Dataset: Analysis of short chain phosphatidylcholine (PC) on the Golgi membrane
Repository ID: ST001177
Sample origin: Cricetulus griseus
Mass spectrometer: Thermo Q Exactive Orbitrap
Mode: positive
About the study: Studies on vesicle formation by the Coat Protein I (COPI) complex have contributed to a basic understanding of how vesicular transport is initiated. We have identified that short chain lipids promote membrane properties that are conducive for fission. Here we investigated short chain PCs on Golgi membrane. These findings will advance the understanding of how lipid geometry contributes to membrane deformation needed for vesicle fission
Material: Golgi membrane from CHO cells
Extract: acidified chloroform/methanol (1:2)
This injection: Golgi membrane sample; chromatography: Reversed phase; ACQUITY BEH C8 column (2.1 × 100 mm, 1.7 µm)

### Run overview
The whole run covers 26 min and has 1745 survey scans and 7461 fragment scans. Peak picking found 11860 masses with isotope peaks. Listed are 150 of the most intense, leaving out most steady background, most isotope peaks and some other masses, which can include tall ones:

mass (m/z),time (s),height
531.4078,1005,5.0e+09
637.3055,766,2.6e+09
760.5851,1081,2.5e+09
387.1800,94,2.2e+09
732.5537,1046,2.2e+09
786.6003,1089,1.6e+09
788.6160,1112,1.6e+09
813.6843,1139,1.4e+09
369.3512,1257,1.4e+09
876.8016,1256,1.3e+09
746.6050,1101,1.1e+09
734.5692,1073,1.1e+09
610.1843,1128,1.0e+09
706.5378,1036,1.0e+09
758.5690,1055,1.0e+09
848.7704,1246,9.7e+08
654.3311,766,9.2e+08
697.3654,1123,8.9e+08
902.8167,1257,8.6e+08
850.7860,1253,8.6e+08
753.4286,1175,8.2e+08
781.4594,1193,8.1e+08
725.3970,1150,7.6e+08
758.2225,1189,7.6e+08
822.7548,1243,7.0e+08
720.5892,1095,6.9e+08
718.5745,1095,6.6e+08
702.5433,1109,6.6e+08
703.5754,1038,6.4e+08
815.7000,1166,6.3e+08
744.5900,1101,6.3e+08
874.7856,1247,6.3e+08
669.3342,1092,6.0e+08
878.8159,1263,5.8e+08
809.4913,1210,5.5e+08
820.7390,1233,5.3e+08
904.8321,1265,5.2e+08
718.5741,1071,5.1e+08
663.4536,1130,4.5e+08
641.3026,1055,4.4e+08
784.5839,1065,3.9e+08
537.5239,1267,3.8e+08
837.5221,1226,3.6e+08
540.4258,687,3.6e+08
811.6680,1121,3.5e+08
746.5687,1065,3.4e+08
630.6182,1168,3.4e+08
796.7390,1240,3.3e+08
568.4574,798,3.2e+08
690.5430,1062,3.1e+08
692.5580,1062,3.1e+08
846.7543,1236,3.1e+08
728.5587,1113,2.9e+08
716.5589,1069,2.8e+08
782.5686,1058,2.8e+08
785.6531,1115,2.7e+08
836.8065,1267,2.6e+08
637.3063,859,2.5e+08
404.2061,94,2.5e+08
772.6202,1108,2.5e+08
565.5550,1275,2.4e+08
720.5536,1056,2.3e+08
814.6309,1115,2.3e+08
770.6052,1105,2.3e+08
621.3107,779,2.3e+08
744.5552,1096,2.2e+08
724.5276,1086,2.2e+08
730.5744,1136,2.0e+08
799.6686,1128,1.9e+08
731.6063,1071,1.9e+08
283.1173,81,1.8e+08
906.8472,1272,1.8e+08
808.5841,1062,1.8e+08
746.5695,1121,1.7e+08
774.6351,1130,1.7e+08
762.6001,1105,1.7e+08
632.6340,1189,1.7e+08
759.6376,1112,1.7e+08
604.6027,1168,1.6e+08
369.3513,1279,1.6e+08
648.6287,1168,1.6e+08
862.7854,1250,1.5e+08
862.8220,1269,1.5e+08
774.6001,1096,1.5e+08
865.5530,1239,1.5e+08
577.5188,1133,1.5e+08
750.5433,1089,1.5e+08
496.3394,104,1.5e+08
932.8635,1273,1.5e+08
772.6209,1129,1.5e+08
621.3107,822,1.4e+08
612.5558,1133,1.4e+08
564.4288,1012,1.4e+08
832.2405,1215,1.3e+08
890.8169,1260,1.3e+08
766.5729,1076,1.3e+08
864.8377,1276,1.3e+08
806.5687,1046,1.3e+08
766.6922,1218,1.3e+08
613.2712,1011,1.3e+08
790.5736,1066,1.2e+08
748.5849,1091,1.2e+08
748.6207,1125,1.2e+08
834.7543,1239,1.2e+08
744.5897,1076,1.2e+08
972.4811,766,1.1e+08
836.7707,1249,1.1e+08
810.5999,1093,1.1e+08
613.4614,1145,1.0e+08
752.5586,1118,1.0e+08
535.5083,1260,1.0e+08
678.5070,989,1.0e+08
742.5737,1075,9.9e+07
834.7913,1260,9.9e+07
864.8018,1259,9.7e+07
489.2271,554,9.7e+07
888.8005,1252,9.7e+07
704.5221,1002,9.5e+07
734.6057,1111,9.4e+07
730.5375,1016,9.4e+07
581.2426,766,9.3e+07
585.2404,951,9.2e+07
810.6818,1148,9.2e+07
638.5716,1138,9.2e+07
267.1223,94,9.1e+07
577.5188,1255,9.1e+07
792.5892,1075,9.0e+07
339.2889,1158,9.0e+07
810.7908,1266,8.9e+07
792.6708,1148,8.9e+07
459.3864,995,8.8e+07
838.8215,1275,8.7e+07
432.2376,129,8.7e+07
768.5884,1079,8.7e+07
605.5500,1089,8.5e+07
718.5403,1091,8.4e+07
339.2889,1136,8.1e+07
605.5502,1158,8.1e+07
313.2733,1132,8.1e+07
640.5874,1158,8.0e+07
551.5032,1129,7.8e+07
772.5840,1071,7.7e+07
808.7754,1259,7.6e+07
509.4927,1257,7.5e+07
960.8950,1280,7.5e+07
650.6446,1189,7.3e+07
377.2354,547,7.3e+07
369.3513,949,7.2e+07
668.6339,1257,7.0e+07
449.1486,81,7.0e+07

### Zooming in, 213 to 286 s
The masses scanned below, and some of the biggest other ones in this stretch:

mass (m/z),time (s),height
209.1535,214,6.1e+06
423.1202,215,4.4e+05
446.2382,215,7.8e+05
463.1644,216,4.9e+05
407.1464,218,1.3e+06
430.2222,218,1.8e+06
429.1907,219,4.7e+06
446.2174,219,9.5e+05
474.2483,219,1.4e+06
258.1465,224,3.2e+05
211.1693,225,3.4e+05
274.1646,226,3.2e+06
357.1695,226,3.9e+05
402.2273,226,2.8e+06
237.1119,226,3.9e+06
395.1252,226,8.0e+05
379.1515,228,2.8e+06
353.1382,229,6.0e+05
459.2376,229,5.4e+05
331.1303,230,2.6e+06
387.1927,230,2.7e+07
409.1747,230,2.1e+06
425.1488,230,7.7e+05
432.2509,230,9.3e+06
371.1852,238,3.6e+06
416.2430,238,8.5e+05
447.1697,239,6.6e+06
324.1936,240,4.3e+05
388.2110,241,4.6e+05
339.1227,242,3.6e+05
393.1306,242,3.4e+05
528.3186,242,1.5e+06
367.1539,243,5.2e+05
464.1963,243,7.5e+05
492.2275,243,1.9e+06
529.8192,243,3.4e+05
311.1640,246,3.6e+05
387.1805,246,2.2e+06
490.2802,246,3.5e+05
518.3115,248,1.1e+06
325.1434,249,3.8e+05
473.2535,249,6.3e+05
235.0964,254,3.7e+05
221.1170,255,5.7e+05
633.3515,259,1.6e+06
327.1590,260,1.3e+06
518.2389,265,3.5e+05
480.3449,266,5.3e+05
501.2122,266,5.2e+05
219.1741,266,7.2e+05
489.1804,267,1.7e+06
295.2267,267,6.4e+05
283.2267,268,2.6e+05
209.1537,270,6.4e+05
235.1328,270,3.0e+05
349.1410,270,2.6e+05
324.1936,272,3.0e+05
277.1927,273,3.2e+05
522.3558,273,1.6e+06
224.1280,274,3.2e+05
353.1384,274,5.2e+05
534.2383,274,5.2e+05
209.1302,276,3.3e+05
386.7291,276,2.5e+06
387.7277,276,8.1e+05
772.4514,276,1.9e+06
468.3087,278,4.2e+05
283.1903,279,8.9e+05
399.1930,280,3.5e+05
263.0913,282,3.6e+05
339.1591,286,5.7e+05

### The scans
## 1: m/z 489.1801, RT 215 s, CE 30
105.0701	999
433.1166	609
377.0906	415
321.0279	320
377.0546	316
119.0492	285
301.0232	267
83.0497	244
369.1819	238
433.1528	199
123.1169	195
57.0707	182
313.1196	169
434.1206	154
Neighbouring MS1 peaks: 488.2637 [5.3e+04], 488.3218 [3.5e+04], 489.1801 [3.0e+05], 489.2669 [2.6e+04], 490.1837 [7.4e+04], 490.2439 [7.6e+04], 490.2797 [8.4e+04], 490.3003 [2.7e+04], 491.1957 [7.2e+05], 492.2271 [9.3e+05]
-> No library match. No formula scored well. Low-mass fragments fit 105.0701 C8H9+, 83.0497 C5H7O+.

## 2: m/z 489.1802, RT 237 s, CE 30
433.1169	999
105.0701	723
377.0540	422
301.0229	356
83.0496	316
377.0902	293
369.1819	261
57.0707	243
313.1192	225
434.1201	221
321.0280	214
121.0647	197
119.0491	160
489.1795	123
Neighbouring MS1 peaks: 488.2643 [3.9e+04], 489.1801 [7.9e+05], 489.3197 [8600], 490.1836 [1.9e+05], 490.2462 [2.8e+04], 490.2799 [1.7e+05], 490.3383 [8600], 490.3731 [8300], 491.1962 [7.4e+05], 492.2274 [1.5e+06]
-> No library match. No formula scored well. Low-mass fragments fit 121.0647 C8H9O+, 105.0701 C8H9+, 83.0496 C5H7O+.

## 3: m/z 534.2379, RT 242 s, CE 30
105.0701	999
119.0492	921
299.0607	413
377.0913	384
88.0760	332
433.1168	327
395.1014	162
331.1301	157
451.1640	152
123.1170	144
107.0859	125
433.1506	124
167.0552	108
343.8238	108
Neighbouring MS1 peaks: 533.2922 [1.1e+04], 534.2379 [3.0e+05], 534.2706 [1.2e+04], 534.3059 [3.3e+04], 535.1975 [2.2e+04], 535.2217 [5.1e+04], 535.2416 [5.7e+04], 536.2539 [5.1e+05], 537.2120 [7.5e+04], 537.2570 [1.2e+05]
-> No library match. No formula scored well. Low-mass fragments fit 107.0859 C8H11+, 105.0701 C8H9+, 88.0760 C4H10NO+.

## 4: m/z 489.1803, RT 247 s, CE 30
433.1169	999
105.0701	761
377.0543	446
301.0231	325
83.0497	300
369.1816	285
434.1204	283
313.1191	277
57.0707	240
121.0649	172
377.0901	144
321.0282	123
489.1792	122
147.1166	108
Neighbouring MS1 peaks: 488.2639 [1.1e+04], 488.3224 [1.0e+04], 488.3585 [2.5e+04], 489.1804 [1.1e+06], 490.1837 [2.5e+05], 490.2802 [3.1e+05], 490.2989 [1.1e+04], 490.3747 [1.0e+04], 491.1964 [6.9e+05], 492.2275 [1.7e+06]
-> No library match. No formula scored well. Low-mass fragments fit 147.1166 C11H15+, 121.0649 C8H9O+, 105.0701 C8H9+, 83.0497 C5H7O+.

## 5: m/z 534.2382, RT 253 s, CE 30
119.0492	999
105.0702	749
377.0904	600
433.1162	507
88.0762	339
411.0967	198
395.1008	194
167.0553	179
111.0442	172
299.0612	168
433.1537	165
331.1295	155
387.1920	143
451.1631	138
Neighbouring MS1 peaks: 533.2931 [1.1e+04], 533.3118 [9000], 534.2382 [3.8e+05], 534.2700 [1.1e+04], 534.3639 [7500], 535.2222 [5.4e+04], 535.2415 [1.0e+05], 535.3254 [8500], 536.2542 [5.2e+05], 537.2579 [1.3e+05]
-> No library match. No formula scored well. Low-mass fragments fit 111.0442 C6H7O2+, 105.0702 C8H9+, 88.0762 C4H10NO+.

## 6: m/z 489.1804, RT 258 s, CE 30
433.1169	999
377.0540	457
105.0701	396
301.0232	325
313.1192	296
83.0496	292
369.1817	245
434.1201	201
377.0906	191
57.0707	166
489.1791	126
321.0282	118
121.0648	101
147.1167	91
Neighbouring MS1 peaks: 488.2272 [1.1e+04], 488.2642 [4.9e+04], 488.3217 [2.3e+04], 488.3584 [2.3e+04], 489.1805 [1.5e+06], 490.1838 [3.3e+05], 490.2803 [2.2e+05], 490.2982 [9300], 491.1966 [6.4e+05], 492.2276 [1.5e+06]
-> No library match. No formula scored well. Low-mass fragments fit 147.1167 C11H15+, 121.0648 C8H9O+, 105.0701 C8H9+, 83.0496 C5H7O+.

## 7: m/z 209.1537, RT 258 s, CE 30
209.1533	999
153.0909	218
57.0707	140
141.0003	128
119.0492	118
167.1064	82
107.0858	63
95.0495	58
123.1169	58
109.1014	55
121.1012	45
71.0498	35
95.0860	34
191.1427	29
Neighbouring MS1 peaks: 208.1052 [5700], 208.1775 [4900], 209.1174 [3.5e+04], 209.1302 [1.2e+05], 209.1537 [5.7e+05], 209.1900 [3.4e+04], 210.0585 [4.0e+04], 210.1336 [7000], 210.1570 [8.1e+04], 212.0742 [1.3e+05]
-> Ion C13H21O2+, likely [M+H]+ of C13H20O2; structure open.
Peak assignments: 209.1533 = precursor | 191.1427 = C13H19O+ (loss of H2O) | 167.1064 = C10H15O2+ (loss of C3H6) | 153.0909 = C9H13O2+ (loss of C4H8) | 121.1012 = C9H13+ (loss of C4H8O2) | 109.1014 = C8H13+ | 107.0858 = C8H11+ | 95.0860 = C7H11+ | 95.0495 = C6H7O+ | 71.0498 = C4H7O+ | 57.0707 = C4H9+

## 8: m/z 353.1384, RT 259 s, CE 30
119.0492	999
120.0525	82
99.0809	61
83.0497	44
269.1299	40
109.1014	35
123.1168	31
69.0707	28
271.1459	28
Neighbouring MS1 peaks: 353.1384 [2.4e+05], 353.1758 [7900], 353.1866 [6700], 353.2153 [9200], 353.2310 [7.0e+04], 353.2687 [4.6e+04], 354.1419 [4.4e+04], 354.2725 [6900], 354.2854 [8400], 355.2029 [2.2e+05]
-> Ion C21H21O5+, likely [M+H]+ of C21H20O5; structure open.
Peak assignments: 119.0492 = C8H7O+ | 99.0809 = C6H11O+ | 83.0497 = C5H7O+
Ranked candidates for C21H20O5 [M+H]+: Cc1ccccc1C(=O)Oc1ccc2oc(C)c(C(=O)OC(C)C)c2c1, p=0.12 | Cc1ccc(C(=O)Oc2ccc3oc(C)c(C(=O)OC(C)C)c3c2)cc1, p=0.05 | none of these, p=0.83

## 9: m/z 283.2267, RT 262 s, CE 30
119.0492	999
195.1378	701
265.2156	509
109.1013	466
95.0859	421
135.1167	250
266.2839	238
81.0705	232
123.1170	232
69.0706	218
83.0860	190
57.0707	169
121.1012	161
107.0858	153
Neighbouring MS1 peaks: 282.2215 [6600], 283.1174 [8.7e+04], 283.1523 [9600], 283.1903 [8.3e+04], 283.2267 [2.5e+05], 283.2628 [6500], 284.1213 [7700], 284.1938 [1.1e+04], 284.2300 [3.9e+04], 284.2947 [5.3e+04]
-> Ion C17H31O3+, likely [M+H]+ of C17H30O3; structure open.
Peak assignments: 195.1378 = C12H19O2+ (loss of C5H12O) | 135.1167 = C10H15+ | 121.1012 = C9H13+ | 119.0492 = C8H7O+ | 109.1013 = C8H13+ | 107.0858 = C8H11+ | 95.0859 = C7H11+ | 83.0860 = C6H11+ | 81.0705 = C6H9+ | 69.0706 = C5H9+ | 57.0707 = C4H9+

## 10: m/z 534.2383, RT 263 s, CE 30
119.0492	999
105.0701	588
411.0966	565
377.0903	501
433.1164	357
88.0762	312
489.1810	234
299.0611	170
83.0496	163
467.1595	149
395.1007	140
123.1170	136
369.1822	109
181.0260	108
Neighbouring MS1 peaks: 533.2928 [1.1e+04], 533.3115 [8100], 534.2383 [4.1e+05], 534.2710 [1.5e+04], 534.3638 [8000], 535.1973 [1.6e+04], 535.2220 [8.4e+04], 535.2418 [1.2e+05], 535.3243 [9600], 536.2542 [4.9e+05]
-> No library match. No formula scored well. Neutral losses: C2H7N to 489.1810. Low-mass fragments fit 105.0701 C8H9+, 88.0762 C4H10NO+, 83.0496 C5H7O+.

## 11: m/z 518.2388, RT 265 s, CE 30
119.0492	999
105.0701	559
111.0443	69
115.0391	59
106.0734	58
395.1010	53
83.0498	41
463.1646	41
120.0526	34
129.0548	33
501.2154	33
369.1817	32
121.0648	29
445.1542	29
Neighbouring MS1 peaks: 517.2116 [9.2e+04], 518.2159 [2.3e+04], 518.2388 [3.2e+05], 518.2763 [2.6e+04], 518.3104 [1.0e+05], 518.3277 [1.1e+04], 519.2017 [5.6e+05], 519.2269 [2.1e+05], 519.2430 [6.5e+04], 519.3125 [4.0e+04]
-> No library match. No formula scored well. Low-mass fragments fit 115.0391 C5H7O3+, 111.0443 C6H7O2+, 105.0701 C8H9+.

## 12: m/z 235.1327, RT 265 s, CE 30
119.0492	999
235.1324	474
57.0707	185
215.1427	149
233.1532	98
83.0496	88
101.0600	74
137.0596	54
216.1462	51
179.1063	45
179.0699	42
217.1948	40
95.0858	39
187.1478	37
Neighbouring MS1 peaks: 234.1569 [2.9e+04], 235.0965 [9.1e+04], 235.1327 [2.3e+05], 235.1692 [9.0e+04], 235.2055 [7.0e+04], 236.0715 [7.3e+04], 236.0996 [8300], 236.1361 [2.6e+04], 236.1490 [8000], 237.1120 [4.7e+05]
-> Ion C14H19O3+, likely [M+H]+ of C14H18O3; structure open. The spectrum may be mixed.
Peak assignments: 235.1324 = precursor | 179.1063 = C11H15O2+ (loss of C3H4O) | 179.0699 = C10H11O3+ (loss of C4H8) | 137.0596 = C8H9O2+ (loss of C6H10O) | 119.0492 = C8H7O+ | 101.0600 = C5H9O2+ | 83.0496 = C5H7O+ | 57.0707 = C4H9+

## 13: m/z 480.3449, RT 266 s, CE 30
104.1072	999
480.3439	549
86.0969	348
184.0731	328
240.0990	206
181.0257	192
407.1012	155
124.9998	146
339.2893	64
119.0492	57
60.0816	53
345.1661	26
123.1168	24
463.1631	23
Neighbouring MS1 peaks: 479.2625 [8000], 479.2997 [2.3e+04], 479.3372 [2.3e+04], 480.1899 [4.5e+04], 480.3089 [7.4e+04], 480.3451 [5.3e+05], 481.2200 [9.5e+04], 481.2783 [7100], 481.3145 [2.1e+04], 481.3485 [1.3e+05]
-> Ion C24H51NO6P+, likely [M+H]+ of C24H50NO6P; structure open.
Peak assignments: 480.3439 = precursor | 339.2893 = C21H39O3+ | 184.0731 = C5H15NO4P+ | 181.0257 = C5H10O5P+ | 124.9998 = C2H6O4P+ | 119.0492 = C8H7O+ | 104.1072 = C5H14NO+ | 86.0969 = C5H12N+ | 60.0816 = C3H10N+

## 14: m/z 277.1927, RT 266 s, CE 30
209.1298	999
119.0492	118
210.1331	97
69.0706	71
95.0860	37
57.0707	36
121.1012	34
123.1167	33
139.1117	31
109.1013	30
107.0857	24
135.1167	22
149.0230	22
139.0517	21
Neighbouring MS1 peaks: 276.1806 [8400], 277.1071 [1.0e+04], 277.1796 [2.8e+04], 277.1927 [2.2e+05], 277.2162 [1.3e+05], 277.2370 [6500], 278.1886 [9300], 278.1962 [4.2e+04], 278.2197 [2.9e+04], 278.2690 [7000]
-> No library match. Ranked ion formulas (unconfirmed): C14H30O3P+, score 0.70. The first would be C14H29O3P as [M+H]+. If C14H30O3P+: fragment formulas: 209.1298 C9H22O3P+, 69.0706 C5H9+. Neutral losses: C5H8 to 209.1298.

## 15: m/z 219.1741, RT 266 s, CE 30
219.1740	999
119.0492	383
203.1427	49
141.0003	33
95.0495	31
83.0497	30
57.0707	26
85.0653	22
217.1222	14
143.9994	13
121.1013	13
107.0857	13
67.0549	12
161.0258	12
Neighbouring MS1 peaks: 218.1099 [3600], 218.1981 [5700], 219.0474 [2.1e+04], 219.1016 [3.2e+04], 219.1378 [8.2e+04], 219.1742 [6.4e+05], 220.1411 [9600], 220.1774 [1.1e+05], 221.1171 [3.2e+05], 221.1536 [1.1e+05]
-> Ion formula C15H23O+; adduct and structure open.
Peak assignments: 219.1740 = precursor | 203.1427 = C14H19O+ (loss of CH4) | 119.0492 = C8H7O+ | 95.0495 = C6H7O+ | 85.0653 = C5H9O+ | 83.0497 = C5H7O+ | 57.0707 = C4H9+
Ranked candidates: 3,5-Di-tert-butyl-4-hydroxybenzyl alcohol, CC(C)(C)c1cc(CO)cc(C(C)(C)C)c1O as [M+H-H2O]+, p=0.09 | 2,6-di-tert-butyl-4-methoxyphenol, COc1cc(C(C)(C)C)c(O)c(C(C)(C)C)c1 as [M+H-H2O]+, p=0.07 | 3,5-Di-tert-butylbenzaldehyde, CC(C)(C)c1cc(C=O)cc(C(C)(C)C)c1 as [M+H]+, p=0.04 | none of these, p=0.80

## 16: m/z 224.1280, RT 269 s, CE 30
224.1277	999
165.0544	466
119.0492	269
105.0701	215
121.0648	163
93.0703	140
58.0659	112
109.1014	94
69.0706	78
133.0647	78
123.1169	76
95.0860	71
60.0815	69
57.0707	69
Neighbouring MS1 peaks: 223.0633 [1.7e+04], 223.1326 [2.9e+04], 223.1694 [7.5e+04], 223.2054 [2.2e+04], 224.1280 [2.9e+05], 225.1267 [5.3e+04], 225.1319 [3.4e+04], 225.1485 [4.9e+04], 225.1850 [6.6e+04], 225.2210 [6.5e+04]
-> Ion formula C12H18NO3+; adduct and structure open.
Peak assignments: 224.1277 = precursor | 165.0544 = C9H9O3+ (loss of C3H9N) | 133.0647 = C9H9O+ (loss of C3H9NO2) | 121.0648 = C8H9O+ | 119.0492 = C8H7O+ | 109.1014 = C8H13+ | 105.0701 = C8H9+ | 95.0860 = C7H11+ | 93.0703 = C7H9+ | 69.0706 = C5H9+ | 60.0815 = C3H10N+ | 58.0659 = C3H8N+ | 57.0707 = C4H9+

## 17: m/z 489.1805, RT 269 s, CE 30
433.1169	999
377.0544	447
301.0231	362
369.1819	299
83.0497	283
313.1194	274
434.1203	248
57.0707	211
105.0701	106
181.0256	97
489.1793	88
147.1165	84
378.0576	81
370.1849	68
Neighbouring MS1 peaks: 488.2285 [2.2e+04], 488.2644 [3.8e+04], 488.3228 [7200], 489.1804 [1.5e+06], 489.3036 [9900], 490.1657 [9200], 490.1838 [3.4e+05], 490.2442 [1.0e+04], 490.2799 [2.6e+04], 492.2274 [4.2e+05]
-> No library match. No formula scored well. Low-mass fragments fit 147.1165 C11H15+, 105.0701 C8H9+, 83.0497 C5H7O+.

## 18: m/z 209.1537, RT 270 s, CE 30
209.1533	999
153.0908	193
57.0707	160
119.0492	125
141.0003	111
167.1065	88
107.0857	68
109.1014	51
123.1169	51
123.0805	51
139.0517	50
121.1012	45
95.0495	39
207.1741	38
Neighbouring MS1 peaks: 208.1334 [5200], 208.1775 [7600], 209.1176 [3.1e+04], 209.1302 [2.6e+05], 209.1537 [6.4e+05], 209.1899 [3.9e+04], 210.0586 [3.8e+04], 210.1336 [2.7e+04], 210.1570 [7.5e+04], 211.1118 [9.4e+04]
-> Ion C13H21O2+, likely [M+H]+ of C13H20O2; structure open.
Peak assignments: 209.1533 = precursor | 167.1065 = C10H15O2+ (loss of C3H6) | 153.0908 = C9H13O2+ (loss of C4H8) | 123.0805 = C8H11O+ (loss of C5H10O) | 121.1012 = C9H13+ (loss of C4H8O2) | 109.1014 = C8H13+ | 107.0857 = C8H11+ | 95.0495 = C6H7O+ | 57.0707 = C4H9+

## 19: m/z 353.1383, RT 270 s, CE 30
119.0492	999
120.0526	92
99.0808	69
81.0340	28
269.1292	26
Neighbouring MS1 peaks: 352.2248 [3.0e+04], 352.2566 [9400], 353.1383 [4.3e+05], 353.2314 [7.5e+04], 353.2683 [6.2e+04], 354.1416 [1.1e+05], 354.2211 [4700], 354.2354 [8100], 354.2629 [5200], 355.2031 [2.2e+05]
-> Ion C21H21O5+, likely [M+H]+ of C21H20O5; structure open.
Peak assignments: 119.0492 = C8H7O+ | 99.0808 = C6H11O+
Ranked candidates for C21H20O5 [M+H]+: Cc1ccccc1C(=O)Oc1ccc2oc(C)c(C(=O)OC(C)C)c2c1, p=0.12 | Cc1ccc(C(=O)Oc2ccc3oc(C)c(C(=O)OC(C)C)c3c2)cc1, p=0.05 | none of these, p=0.83

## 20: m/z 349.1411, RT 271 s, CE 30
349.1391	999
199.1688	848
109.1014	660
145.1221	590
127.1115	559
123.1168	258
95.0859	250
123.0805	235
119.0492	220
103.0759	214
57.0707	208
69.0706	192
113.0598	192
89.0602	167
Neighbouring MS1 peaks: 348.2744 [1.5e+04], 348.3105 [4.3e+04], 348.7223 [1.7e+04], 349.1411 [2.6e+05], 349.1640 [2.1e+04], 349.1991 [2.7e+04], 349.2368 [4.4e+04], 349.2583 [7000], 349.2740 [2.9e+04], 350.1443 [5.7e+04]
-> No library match. No formula scored well. Low-mass fragments fit 123.0805 C8H11O+, 113.0598 C6H9O2+, 109.1014 C8H13+, 103.0759 C5H11O2+, 95.0859 C7H11+, 89.0602 C4H9O2+, 69.0706 C5H9+. Commonly read as 89.0602 (polyethylene glycol unit), though other structures fit.

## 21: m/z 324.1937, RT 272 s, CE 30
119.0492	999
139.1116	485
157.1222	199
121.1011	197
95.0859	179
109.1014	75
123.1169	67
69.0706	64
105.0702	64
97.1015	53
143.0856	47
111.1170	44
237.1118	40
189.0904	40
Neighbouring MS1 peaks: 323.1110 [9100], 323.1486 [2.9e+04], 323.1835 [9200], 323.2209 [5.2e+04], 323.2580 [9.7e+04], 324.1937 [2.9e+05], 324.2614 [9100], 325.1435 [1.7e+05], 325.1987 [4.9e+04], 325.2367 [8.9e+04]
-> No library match. Ranked ion formulas (unconfirmed): C14H31NO5P+, score 0.36; C15H31ClNO4+, score 0.20. Low-mass fragments fit 121.1011 C9H13+, 109.1014 C8H13+, 105.0702 C8H9+, 97.1015 C7H13+, 95.0859 C7H11+, 69.0706 C5H9+.

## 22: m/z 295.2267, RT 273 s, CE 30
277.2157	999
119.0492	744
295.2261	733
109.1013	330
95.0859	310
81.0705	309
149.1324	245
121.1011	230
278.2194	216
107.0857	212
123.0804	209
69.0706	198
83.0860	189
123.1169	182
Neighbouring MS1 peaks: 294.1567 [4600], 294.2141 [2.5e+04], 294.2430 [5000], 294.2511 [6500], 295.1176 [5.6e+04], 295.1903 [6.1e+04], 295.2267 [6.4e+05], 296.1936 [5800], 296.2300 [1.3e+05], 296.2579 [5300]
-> Ion C18H31O3+, likely [M+H]+ of C18H30O3; structure open.
Peak assignments: 295.2261 = precursor | 277.2157 = C18H29O2+ (loss of H2O) | 149.1324 = C11H17+ | 123.0804 = C8H11O+ | 121.1011 = C9H13+ | 119.0492 = C8H7O+ | 109.1013 = C8H13+ | 107.0857 = C8H11+ | 95.0859 = C7H11+ | 83.0860 = C6H11+ | 81.0705 = C6H9+ | 69.0706 = C5H9+

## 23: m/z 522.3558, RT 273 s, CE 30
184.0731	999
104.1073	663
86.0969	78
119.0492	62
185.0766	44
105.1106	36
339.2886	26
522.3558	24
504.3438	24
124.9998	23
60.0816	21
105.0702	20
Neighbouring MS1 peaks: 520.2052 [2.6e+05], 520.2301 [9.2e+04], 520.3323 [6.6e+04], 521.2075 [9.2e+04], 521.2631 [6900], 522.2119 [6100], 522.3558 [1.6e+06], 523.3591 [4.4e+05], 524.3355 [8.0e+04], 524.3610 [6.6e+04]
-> [M+H]+ of LPC 18:1, C26H52NO7P (rule-based lipid annotation).
Peak assignments: 522.3558 = precursor | 184.0731 = C5H15NO4P+ | 119.0492 = C8H7O+ | 104.1073 = C5H14NO+ | 86.0969 = C5H12N+

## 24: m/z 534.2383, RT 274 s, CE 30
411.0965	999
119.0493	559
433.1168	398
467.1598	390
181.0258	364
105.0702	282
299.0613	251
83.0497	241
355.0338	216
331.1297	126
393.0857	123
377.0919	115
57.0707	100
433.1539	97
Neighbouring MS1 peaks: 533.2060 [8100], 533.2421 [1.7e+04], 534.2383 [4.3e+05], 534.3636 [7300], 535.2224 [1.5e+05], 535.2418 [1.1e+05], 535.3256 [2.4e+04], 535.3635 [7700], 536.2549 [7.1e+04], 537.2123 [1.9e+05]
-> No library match. No formula scored well. Low-mass fragments fit 105.0702 C8H9+, 83.0497 C5H7O+.

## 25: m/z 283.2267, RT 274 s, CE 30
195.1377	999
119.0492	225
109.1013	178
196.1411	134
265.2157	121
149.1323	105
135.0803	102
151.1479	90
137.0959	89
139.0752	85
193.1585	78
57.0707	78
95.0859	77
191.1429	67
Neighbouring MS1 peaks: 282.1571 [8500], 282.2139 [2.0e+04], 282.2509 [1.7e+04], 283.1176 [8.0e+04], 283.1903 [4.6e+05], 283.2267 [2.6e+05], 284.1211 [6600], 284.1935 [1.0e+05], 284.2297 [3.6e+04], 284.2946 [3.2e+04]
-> Ion C17H31O3+, likely [M+H]+ of C17H30O3; structure open. The spectrum may be mixed.
Peak assignments: 265.2157 = C17H29O2+ (loss of H2O) | 195.1377 = C12H19O2+ (loss of C5H12O) | 193.1585 = C13H21O+ (loss of C4H10O2) | 151.1479 = C11H19+ | 149.1323 = C11H17+ | 139.0752 = C8H11O2+ | 137.0959 = C9H13O+ | 135.0803 = C9H11O+ | 119.0492 = C8H7O+ | 109.1013 = C8H13+ | 95.0859 = C7H11+ | 57.0707 = C4H9+

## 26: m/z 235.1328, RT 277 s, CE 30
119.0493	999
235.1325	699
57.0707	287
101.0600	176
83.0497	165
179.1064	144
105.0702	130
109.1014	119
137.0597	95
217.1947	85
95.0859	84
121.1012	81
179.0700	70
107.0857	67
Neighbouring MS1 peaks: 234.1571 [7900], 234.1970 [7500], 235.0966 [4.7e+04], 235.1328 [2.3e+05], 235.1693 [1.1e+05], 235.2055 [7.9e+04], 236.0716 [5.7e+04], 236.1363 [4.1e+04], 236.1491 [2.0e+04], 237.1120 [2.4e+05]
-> Ion C14H19O3+, likely [M+H]+ of C14H18O3; structure open. The spectrum may be mixed.
Peak assignments: 235.1325 = precursor | 179.1064 = C11H15O2+ (loss of C3H4O) | 179.0700 = C10H11O3+ (loss of C4H8) | 137.0597 = C8H9O2+ (loss of C6H10O) | 121.1012 = C9H13+ | 119.0493 = C8H7O+ | 109.1014 = C8H13+ | 107.0857 = C8H11+ | 105.0702 = C8H9+ | 101.0600 = C5H9O2+ | 95.0859 = C7H11+ | 83.0497 = C5H7O+ | 57.0707 = C4H9+

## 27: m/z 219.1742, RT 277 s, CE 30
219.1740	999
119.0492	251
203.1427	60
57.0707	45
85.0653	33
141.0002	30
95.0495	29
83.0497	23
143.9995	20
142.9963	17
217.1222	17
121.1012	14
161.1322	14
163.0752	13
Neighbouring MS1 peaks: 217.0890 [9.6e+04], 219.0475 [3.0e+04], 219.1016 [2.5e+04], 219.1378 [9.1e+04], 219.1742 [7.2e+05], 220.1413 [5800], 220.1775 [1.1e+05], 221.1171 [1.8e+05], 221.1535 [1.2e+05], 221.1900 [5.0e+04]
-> Ion formula C15H23O+; adduct and structure open.
Peak assignments: 219.1740 = precursor | 203.1427 = C14H19O+ (loss of CH4) | 161.1322 = C12H17+ (loss of C3H6O) | 121.1012 = C9H13+ (loss of C6H10O) | 119.0492 = C8H7O+ | 95.0495 = C6H7O+ | 85.0653 = C5H9O+ | 83.0497 = C5H7O+ | 57.0707 = C4H9+
Ranked candidates: 3,5-Di-tert-butyl-4-hydroxybenzyl alcohol, CC(C)(C)c1cc(CO)cc(C(C)(C)C)c1O as [M+H-H2O]+, p=0.09 | 2,6-di-tert-butyl-4-methoxyphenol, COc1cc(C(C)(C)C)c(O)c(C(C)(C)C)c1 as [M+H-H2O]+, p=0.07 | 3,5-Di-tert-butylbenzaldehyde, CC(C)(C)c1cc(C=O)cc(C(C)(C)C)c1 as [M+H]+, p=0.04 | none of these, p=0.80

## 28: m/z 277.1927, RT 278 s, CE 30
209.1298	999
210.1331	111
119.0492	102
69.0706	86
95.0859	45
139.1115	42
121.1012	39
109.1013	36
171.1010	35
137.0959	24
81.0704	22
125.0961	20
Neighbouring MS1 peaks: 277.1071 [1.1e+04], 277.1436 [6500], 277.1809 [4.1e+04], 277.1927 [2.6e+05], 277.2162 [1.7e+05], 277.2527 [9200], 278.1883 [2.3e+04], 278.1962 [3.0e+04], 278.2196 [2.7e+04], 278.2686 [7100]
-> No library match. Ranked ion formulas (unconfirmed): C14H30O3P+, score 0.69. The first would be C14H29O3P as [M+H]+. If C14H30O3P+: fragment formulas: 209.1298 C9H22O3P+, 95.0859 C7H11+, 69.0706 C5H9+. Neutral losses: C5H8 to 209.1298.

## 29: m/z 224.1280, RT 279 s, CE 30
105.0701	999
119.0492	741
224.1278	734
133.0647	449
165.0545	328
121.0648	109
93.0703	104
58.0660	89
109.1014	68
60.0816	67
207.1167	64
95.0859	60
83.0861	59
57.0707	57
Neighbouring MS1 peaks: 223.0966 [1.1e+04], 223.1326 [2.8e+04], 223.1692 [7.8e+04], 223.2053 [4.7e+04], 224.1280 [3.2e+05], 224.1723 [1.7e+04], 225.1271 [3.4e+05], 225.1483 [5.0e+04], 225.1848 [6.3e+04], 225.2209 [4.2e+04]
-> Ion C12H18NO3+, likely [M+NH4]+ of C12H14O3; structure open.
Peak assignments: 224.1278 = precursor | 165.0545 = C9H9O3+ (loss of C3H9N) | 133.0647 = C9H9O+ (loss of C3H9NO2) | 121.0648 = C8H9O+ | 119.0492 = C8H7O+ | 109.1014 = C8H13+ | 105.0701 = C8H9+ | 95.0859 = C7H11+ | 93.0703 = C7H9+ | 83.0861 = C6H11+ | 57.0707 = C4H9+

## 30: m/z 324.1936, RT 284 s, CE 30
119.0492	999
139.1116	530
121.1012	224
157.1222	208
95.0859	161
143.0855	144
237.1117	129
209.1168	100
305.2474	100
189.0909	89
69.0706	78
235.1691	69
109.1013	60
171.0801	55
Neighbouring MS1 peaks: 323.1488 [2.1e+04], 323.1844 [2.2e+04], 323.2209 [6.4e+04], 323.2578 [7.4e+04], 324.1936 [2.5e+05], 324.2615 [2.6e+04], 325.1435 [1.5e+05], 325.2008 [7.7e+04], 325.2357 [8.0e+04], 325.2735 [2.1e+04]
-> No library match. Ranked ion formulas (unconfirmed): C14H31NO5P+, score 0.28. Low-mass fragments fit 143.0855 C11H11+, 121.1012 C9H13+, 109.1013 C8H13+, 95.0859 C7H11+, 69.0706 C5H9+.

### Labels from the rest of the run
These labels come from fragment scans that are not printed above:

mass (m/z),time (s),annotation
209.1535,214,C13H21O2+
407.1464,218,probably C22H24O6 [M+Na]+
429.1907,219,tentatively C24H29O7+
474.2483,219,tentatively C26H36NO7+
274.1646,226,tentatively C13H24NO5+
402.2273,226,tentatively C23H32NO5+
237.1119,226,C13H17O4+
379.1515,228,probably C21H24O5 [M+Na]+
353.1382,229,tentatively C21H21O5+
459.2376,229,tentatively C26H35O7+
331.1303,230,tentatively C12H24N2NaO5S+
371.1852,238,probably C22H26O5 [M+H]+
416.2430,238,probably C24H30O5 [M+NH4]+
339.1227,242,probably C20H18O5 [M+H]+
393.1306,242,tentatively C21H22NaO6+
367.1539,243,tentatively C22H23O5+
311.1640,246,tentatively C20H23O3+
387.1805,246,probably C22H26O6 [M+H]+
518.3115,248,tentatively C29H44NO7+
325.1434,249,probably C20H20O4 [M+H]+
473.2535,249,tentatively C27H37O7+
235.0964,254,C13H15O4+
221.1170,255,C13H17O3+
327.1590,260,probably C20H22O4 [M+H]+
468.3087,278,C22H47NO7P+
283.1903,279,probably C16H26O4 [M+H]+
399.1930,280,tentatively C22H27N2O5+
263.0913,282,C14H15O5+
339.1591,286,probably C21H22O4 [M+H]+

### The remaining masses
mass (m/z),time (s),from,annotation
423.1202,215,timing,probably [M+K]+ of the molecule that gives 407.1464 (C22H24O6)
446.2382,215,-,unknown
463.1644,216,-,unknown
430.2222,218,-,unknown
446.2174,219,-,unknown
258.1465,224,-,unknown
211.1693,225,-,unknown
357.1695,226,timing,probably [M+H]+ of the molecule that gives 379.1515 (C21H24O5)
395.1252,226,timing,probably [M+K]+ of the molecule that gives 379.1515 (C21H24O5)
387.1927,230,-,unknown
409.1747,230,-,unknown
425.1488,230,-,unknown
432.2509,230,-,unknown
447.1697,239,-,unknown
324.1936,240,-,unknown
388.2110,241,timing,probably [M+NH4]+ of the molecule that gives 371.1852 (C22H26O5)
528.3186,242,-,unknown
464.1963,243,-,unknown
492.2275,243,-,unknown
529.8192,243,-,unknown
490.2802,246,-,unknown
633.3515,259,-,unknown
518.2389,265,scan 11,unknown
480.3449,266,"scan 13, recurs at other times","probably C24H50NO6P [M+H]+ (perhaps background, or a peak's tail)"
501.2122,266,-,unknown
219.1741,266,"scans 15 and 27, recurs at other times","C15H23O+ (perhaps background, or a peak's tail)"
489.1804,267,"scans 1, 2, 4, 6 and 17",unknown
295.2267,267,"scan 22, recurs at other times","probably C18H30O3 [M+H]+ (perhaps background, or a peak's tail)"
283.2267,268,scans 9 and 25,probably C17H30O3 [M+H]+
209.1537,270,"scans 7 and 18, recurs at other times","probably C13H20O2 [M+H]+ (perhaps background, or a peak's tail)"
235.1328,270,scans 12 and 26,probably C14H18O3 [M+H]+ (the spectrum may be mixed)
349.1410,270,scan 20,unknown
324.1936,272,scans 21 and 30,unknown
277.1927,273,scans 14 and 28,unknown
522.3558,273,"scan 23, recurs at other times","LPC 18:1, C26H52NO7P [M+H]+ (perhaps background, or a peak's tail)"
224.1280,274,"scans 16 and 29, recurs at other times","probably C12H14O3 [M+NH4]+ (perhaps background, or a peak's tail)"
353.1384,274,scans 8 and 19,probably C21H20O5 [M+H]+
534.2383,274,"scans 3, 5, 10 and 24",unknown
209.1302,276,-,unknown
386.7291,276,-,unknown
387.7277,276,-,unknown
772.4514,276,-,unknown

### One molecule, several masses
- At 218 s, 2 masses probably come from one molecule, C22H24O6: 407.1464 [M+Na]+ and 423.1202 [M+K]+.
- At 228 s, 3 masses probably come from one molecule, C21H24O5: 379.1515 [M+Na]+, 357.1695 [M+H]+ and 395.1252 [M+K]+.
- At 238 s, 2 masses probably come from one molecule, C22H26O5: 371.1852 [M+H]+ and 388.2110 [M+NH4]+.